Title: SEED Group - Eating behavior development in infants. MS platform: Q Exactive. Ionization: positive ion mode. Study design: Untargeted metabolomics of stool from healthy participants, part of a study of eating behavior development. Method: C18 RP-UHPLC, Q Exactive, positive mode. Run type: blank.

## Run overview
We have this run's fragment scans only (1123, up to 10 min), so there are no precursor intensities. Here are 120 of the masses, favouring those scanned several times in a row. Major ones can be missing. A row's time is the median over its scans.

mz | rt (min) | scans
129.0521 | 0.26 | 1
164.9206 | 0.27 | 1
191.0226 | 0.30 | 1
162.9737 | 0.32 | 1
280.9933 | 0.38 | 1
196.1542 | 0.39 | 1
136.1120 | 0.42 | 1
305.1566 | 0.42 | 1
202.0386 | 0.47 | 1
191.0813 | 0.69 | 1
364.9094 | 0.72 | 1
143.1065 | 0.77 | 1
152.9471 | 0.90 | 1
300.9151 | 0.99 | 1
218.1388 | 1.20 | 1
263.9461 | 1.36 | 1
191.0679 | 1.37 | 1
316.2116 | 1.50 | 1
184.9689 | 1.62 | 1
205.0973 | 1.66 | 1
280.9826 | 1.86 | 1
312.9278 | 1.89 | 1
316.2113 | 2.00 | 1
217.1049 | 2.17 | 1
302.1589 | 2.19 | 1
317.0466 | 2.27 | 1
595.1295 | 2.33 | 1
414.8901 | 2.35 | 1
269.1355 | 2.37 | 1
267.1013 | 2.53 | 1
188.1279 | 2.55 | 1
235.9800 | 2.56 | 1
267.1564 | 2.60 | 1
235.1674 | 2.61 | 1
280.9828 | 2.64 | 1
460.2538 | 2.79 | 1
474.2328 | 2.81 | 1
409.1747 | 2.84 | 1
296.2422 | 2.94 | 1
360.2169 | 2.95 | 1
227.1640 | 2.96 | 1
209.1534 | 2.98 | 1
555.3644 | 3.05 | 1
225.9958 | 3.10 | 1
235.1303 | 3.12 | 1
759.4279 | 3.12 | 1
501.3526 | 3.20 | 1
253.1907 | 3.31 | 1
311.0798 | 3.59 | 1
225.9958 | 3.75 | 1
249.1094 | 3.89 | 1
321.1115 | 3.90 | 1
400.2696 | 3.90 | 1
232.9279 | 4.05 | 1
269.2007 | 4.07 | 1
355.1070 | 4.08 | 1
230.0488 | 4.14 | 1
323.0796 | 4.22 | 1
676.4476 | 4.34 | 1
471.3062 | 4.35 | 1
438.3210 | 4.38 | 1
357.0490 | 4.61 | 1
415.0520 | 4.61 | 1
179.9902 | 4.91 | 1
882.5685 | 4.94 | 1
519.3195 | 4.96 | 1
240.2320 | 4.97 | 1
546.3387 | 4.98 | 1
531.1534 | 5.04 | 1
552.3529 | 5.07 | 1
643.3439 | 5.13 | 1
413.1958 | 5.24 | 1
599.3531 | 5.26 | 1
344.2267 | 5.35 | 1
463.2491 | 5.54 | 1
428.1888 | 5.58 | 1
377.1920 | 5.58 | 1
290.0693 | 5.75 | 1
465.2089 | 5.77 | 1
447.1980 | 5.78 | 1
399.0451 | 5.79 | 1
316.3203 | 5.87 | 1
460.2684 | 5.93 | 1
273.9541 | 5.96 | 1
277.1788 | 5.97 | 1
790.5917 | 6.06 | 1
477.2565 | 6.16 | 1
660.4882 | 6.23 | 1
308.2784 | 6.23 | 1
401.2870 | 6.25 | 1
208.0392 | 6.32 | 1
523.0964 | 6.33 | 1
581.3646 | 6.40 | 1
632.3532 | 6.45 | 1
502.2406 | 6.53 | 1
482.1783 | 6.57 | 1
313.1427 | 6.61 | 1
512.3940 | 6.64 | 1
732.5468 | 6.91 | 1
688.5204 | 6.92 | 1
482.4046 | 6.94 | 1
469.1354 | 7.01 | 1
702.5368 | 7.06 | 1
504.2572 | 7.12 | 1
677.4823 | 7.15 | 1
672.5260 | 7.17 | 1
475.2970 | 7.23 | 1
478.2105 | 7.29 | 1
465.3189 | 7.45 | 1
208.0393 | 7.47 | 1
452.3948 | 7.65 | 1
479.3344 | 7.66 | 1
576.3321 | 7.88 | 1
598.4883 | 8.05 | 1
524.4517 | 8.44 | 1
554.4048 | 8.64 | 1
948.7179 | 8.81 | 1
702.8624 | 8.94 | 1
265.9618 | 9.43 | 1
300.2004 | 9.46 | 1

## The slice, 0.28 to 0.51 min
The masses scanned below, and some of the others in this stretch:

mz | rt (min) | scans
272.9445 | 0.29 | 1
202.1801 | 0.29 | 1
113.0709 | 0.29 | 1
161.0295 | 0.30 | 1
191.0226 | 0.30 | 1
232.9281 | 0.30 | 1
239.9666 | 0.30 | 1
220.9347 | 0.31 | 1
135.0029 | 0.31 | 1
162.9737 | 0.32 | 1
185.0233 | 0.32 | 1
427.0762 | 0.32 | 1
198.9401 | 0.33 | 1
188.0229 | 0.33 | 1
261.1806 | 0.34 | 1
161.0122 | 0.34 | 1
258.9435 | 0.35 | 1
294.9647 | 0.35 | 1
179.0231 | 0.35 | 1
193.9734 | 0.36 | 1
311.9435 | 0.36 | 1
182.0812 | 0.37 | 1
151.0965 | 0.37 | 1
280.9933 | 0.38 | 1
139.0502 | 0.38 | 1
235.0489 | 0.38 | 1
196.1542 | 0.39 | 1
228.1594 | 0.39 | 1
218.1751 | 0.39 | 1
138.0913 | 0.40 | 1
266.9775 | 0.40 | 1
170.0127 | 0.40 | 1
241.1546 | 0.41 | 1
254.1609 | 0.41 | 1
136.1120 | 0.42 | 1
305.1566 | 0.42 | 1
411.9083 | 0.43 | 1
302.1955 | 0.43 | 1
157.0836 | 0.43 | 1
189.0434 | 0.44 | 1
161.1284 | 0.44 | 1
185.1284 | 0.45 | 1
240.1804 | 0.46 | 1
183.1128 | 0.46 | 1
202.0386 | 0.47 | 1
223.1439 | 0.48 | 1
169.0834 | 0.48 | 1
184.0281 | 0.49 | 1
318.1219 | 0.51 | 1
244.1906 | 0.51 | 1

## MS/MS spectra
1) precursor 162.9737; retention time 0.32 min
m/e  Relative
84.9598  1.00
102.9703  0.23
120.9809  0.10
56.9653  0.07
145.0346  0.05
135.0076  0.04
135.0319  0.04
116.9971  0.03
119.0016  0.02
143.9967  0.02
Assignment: Likely inorganic or metal-containing ion. (p = 0.80)

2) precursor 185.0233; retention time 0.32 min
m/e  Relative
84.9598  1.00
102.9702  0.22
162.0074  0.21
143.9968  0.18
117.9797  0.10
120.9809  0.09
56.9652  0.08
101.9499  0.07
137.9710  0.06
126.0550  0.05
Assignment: Likely calcium adduct ion: CaC5H9N2O3+. (p = 0.93)

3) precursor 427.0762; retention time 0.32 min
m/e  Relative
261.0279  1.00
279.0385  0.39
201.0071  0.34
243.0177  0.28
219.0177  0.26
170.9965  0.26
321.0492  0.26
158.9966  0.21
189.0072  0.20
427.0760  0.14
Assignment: Likely metal adduct ion. (p = 0.58)

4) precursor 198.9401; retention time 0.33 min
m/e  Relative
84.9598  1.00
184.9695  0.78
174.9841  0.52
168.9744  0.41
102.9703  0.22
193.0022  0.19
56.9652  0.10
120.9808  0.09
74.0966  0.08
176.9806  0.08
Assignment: Likely inorganic or metal-containing ion. (p = 0.80)

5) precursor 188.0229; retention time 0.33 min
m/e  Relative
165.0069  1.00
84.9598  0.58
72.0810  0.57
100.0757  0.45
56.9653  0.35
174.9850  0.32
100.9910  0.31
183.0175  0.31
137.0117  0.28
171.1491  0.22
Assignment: Formula: undetermined. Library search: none.

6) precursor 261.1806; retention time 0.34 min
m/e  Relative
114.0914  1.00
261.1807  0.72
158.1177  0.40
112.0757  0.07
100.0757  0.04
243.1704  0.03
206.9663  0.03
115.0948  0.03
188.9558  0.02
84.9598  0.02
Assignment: Ion C12H25N2O4+, likely [M+H]+ of C12H24N2O4; structure open. (p = 0.96).
Structure candidates for C12H24N2O4 [M+H]+, most likely first: [O-][N+]1(CCOCCN2CCOCC2)CCOCC1 (in silico) (12%); other (88%)
Peak formulas, by exact mass: 100.0757 = C5H10NO+; 112.0757 = C6H10NO+; 114.0914 = C6H12NO+; 158.1177 = C8H16NO2+; 261.1807 = precursor

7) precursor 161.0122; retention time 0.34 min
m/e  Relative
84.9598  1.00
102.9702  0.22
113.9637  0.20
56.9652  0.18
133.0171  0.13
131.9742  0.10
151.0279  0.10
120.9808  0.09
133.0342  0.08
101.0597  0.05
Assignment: Likely calcium adduct ion: CaC4H9O4+. (p = 0.79)

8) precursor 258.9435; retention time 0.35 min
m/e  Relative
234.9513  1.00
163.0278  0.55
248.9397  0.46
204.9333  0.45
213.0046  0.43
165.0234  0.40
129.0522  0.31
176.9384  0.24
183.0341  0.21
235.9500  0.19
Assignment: Likely inorganic or metal-containing ion. (p = 0.80)

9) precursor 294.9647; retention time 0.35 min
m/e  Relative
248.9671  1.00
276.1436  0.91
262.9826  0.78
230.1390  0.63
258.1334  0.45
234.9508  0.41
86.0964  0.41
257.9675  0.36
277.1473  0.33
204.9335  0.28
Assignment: Small ions: 86.0964 C5H12N+. Often a marker: 86.0964 (leucine or isoleucine immonium); isomers are possible. Formula: undetermined. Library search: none.

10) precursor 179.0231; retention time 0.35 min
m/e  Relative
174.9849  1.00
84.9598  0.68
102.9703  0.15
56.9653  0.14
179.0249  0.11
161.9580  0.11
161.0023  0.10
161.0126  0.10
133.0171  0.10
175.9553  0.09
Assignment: Likely calcium adduct ion: CaC4H11O5+. This scan alone may not settle the call. (p = 0.87)

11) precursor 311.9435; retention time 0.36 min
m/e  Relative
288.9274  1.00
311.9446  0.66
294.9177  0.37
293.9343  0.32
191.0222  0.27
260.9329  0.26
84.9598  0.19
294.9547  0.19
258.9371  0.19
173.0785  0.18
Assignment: Likely inorganic or metal-containing ion. (p = 0.65)

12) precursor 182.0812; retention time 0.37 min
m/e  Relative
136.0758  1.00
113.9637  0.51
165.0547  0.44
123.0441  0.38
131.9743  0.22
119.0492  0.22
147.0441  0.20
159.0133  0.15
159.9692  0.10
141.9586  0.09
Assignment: Tentatively Tyrosine, NC(Cc1ccc(O)cc1)C(=O)O (C9H11NO3, [M+H]+). (p = 0.69).
Structure candidates for C9H11NO3 [M+H]+, most likely first: Tyrosine, NC(Cc1ccc(O)cc1)C(=O)O (69%); other (31%)
Peak formulas, by exact mass: 119.0492 = C8H7O+ (CH5NO2 lost); 123.0441 = C7H7O2+ (C2H5NO lost); 136.0758 = C8H10NO+ (CH2O2 lost); 147.0441 = C9H7O2+ (H2O + NH3 lost); 165.0547 = C9H9O3+ (NH3 lost)

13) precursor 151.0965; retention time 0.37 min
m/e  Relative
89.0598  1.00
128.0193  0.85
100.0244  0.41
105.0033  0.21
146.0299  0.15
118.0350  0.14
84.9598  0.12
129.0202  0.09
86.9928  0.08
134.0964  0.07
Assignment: Likely Triethylene glycol, OCCOCCOCCO (C6H14O4, [M+H]+). Much of the strong signal is not assigned to this ion.

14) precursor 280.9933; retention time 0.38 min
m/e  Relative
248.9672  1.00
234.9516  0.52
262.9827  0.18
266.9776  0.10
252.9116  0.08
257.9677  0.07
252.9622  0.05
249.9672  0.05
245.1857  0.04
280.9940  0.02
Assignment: Likely inorganic or metal-containing ion. (p = 0.80)

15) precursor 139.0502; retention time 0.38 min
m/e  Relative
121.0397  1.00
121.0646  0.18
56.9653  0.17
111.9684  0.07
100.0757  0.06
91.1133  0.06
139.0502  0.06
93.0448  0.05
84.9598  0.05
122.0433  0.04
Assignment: Ion C6H7N2O2+, likely [M+H]+ of C6H6N2O2; structure open. (p = 0.96).
Structure candidates for C6H6N2O2 [M+H]+, most likely first: Urocanic acid, O=C(O)C=Cc1cnc[nH]1 (28%); 2-methanimidoyl-1H-pyrrole-3-carboxylic acid, N=Cc1[nH]ccc1C(=O)O (5%); 2-aminonicotinic acid, Nc1ncccc1C(=O)O (5%); other (62%)
Peak formulas, by exact mass: 93.0448 = C5H5N2+ (CH2O2 lost); 121.0397 = C6H5N2O+ (H2O lost); 139.0502 = precursor

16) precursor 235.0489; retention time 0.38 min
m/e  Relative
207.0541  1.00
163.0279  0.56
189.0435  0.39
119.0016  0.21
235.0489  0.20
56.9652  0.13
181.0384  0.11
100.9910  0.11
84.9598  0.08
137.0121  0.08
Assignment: Likely metal adduct ion. (p = 0.90)

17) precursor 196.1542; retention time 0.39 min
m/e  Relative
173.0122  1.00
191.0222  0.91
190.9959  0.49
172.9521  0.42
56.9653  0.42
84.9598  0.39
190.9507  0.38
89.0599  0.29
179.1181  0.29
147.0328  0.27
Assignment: Best ion formula, uncertain: C8H22NO4+. This scan alone may not settle the call. Much of the strong signal is not assigned to this ion.

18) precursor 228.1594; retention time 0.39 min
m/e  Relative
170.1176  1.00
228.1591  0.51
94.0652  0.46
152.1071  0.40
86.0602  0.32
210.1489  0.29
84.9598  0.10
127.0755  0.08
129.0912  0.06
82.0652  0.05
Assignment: Ion C12H22NO3+, likely [M+H]+ of C12H21NO3; structure open. (p = 0.92).
Peak formulas, by exact mass: 82.0652 = C5H8N+; 86.0602 = C4H8NO+; 94.0652 = C6H8N+; 127.0755 = C7H11O2+; 129.0912 = C7H13O2+ (C5H9NO lost); 152.1071 = C9H14NO+ (C3H8O2 lost); 170.1176 = C9H16NO2+ (C3H6O lost); 210.1489 = C12H20NO2+ (H2O lost); 228.1591 = precursor

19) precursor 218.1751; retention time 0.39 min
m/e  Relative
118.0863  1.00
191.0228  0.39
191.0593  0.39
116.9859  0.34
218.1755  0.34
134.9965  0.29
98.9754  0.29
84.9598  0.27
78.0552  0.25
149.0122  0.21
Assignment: Best ion formula, uncertain: C11H24NO3+. The call may need more than this one scan. Much of the strong signal is not assigned to this ion.

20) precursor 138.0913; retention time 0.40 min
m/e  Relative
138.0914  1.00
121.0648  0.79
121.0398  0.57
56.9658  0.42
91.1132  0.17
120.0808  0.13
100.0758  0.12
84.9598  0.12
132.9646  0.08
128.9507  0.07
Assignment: Ion C8H12NO+, likely [M+H]+ of C8H11NO; structure open.

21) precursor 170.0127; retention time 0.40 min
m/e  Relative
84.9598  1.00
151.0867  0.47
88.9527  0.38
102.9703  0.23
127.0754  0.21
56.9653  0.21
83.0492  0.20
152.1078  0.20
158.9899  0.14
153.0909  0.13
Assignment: Formula: undetermined. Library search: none.

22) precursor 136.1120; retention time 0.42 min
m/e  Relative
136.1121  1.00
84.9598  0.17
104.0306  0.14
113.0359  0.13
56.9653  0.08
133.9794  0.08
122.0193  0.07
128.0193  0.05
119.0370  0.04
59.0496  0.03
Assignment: Best ion formula, uncertain: C9H14N+.

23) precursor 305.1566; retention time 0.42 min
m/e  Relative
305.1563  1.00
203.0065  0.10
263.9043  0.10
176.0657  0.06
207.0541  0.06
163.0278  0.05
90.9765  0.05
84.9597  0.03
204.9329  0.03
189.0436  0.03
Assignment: Ion formula C12H26NaO7+; adduct and structure open. This ion alone may not settle the call.

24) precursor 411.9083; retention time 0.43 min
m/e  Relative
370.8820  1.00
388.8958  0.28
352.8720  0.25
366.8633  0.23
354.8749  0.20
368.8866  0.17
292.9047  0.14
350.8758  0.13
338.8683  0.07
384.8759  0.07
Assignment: Likely inorganic or metal-containing ion. (p = 0.80)

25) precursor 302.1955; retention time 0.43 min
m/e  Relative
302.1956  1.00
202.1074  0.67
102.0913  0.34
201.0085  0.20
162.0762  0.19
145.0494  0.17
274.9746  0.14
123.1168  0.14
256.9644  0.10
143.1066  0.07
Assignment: Best ion formula, uncertain: C15H28NO5+. (p = 0.59).
Structure candidates for C15H27NO5 [M+H]+, most likely first: CC1(C)CC(O)CC(C)(C)N1CCOC(=O)CCC(=O)O (5%); CC1(C)CC(O)CC(C)(C)N1CCOC(=O)CCOC=O (5%); other (90%)
Peak formulas, by exact mass: 102.0913 = C5H12NO+; 123.1168 = C9H15+; 143.1066 = C8H15O2+; 145.0494 = C6H9O4+; 162.0762 = C6H12NO4+; 202.1074 = C9H16NO4+; 302.1956 = precursor

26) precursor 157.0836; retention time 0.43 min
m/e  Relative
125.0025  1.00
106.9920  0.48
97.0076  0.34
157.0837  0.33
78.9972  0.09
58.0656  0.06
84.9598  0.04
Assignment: Best ion formula, uncertain: C6H14NaO3+. This scan alone may not settle the call. Much of the strong signal is not assigned to this ion.

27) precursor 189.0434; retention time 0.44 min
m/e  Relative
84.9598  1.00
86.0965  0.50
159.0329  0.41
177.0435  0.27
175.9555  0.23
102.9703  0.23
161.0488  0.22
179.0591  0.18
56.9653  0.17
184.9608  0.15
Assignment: Likely calcium adduct ion: CaC6H13O4+. (p = 0.51)

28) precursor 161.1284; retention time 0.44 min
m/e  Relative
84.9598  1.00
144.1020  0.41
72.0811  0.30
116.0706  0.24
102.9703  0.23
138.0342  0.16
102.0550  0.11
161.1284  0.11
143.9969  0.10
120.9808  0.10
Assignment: Ion formula C7H17N2O2+; adduct and structure open. Much of the strong signal is not assigned to this ion.

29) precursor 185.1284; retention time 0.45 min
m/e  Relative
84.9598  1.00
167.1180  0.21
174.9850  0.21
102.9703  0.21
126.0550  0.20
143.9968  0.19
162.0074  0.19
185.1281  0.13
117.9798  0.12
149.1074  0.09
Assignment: Ion formula C9H17N2O2+; adduct and structure open. This scan alone may not settle the call. Much of the strong signal is not assigned to this ion.

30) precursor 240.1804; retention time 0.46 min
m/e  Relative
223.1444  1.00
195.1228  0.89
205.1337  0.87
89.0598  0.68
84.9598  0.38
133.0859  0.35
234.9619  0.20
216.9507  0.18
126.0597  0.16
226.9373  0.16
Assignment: Ion formula C10H26NO5+; adduct and structure open. This scan alone may not settle the call. Much of the strong signal is not assigned to this ion.

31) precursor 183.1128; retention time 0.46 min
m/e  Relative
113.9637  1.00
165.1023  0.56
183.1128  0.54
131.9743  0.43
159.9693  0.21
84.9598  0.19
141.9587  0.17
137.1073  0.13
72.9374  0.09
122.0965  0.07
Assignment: Ion formula C9H15N2O2+; adduct and structure open. This scan alone may not settle the call. Much of the strong signal is not assigned to this ion.

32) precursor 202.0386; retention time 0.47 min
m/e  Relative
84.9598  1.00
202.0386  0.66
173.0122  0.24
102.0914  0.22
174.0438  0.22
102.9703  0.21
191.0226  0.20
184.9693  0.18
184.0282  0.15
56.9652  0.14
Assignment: Likely calcium adduct ion: CaC6H12NO4+. (p = 0.63)

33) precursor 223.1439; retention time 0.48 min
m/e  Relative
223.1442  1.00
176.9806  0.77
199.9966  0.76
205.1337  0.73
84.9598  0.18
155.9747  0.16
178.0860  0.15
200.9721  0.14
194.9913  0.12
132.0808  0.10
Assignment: Best ion formula, uncertain: C12H19N2O2+. Much of the strong signal is not assigned to this ion.

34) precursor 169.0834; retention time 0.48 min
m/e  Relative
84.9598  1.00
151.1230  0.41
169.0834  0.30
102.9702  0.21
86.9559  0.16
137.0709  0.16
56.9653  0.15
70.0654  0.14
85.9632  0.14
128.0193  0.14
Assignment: Small ions: 137.0709 C7H9N2O+. Formula: undetermined. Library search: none.

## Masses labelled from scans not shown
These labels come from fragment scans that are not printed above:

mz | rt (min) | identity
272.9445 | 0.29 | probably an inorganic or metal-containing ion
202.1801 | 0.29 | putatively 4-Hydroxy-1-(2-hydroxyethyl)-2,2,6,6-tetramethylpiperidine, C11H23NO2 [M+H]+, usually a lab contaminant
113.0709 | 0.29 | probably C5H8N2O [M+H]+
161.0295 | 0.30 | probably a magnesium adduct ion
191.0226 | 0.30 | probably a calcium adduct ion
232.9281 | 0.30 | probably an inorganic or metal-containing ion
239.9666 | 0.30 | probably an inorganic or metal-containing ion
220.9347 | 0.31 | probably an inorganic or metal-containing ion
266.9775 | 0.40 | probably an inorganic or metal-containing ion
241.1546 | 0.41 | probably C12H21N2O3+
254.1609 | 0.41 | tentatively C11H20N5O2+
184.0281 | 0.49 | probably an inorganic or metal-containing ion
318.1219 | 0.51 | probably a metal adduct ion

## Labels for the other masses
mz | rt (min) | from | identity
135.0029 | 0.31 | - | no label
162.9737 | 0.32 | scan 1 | probably an inorganic or metal-containing ion
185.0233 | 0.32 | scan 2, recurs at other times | probably a calcium adduct ion (perhaps background, or a peak's tail)
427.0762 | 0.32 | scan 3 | probably a metal adduct ion
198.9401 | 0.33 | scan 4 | probably an inorganic or metal-containing ion
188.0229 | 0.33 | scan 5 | no label
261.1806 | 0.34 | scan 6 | probably C12H24N2O4 [M+H]+
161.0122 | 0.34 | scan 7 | probably a calcium adduct ion
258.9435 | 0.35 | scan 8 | probably an inorganic or metal-containing ion
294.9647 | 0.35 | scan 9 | no label
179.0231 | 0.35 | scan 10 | probably a calcium adduct ion
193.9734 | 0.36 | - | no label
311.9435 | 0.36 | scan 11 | probably an inorganic or metal-containing ion
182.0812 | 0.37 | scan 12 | tentatively Tyrosine, C9H11NO3 [M+H]+
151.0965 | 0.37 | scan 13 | likely Triethylene glycol, C6H14O4 [M+H]+ (the spectrum may be mixed), usually a lab contaminant
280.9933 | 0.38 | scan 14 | probably an inorganic or metal-containing ion
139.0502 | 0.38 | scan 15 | probably C6H6N2O2 [M+H]+
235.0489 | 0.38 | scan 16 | probably a metal adduct ion
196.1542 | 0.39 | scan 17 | tentatively C8H22NO4+ (the spectrum may be mixed)
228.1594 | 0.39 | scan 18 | probably C12H21NO3 [M+H]+
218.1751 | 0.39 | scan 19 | tentatively C11H24NO3+ (the spectrum may be mixed)
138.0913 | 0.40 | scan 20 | probably C8H11NO [M+H]+
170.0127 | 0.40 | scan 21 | no label
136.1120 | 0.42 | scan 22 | tentatively C9H14N+
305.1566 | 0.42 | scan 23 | probably C12H26NaO7+
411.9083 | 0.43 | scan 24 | probably an inorganic or metal-containing ion
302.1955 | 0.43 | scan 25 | tentatively C15H28NO5+
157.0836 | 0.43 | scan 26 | tentatively C6H14NaO3+ (the spectrum may be mixed)
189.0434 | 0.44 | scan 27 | probably a calcium adduct ion
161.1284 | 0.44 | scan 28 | probably C7H17N2O2+ (the spectrum may be mixed)
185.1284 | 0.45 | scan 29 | probably C9H17N2O2+ (the spectrum may be mixed)
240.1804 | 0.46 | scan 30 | probably C10H26NO5+ (the spectrum may be mixed)
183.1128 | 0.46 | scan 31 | probably C9H15N2O2+ (the spectrum may be mixed)
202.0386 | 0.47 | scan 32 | probably a calcium adduct ion
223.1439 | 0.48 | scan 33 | tentatively C12H19N2O2+ (the spectrum may be mixed)
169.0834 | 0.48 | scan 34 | no label
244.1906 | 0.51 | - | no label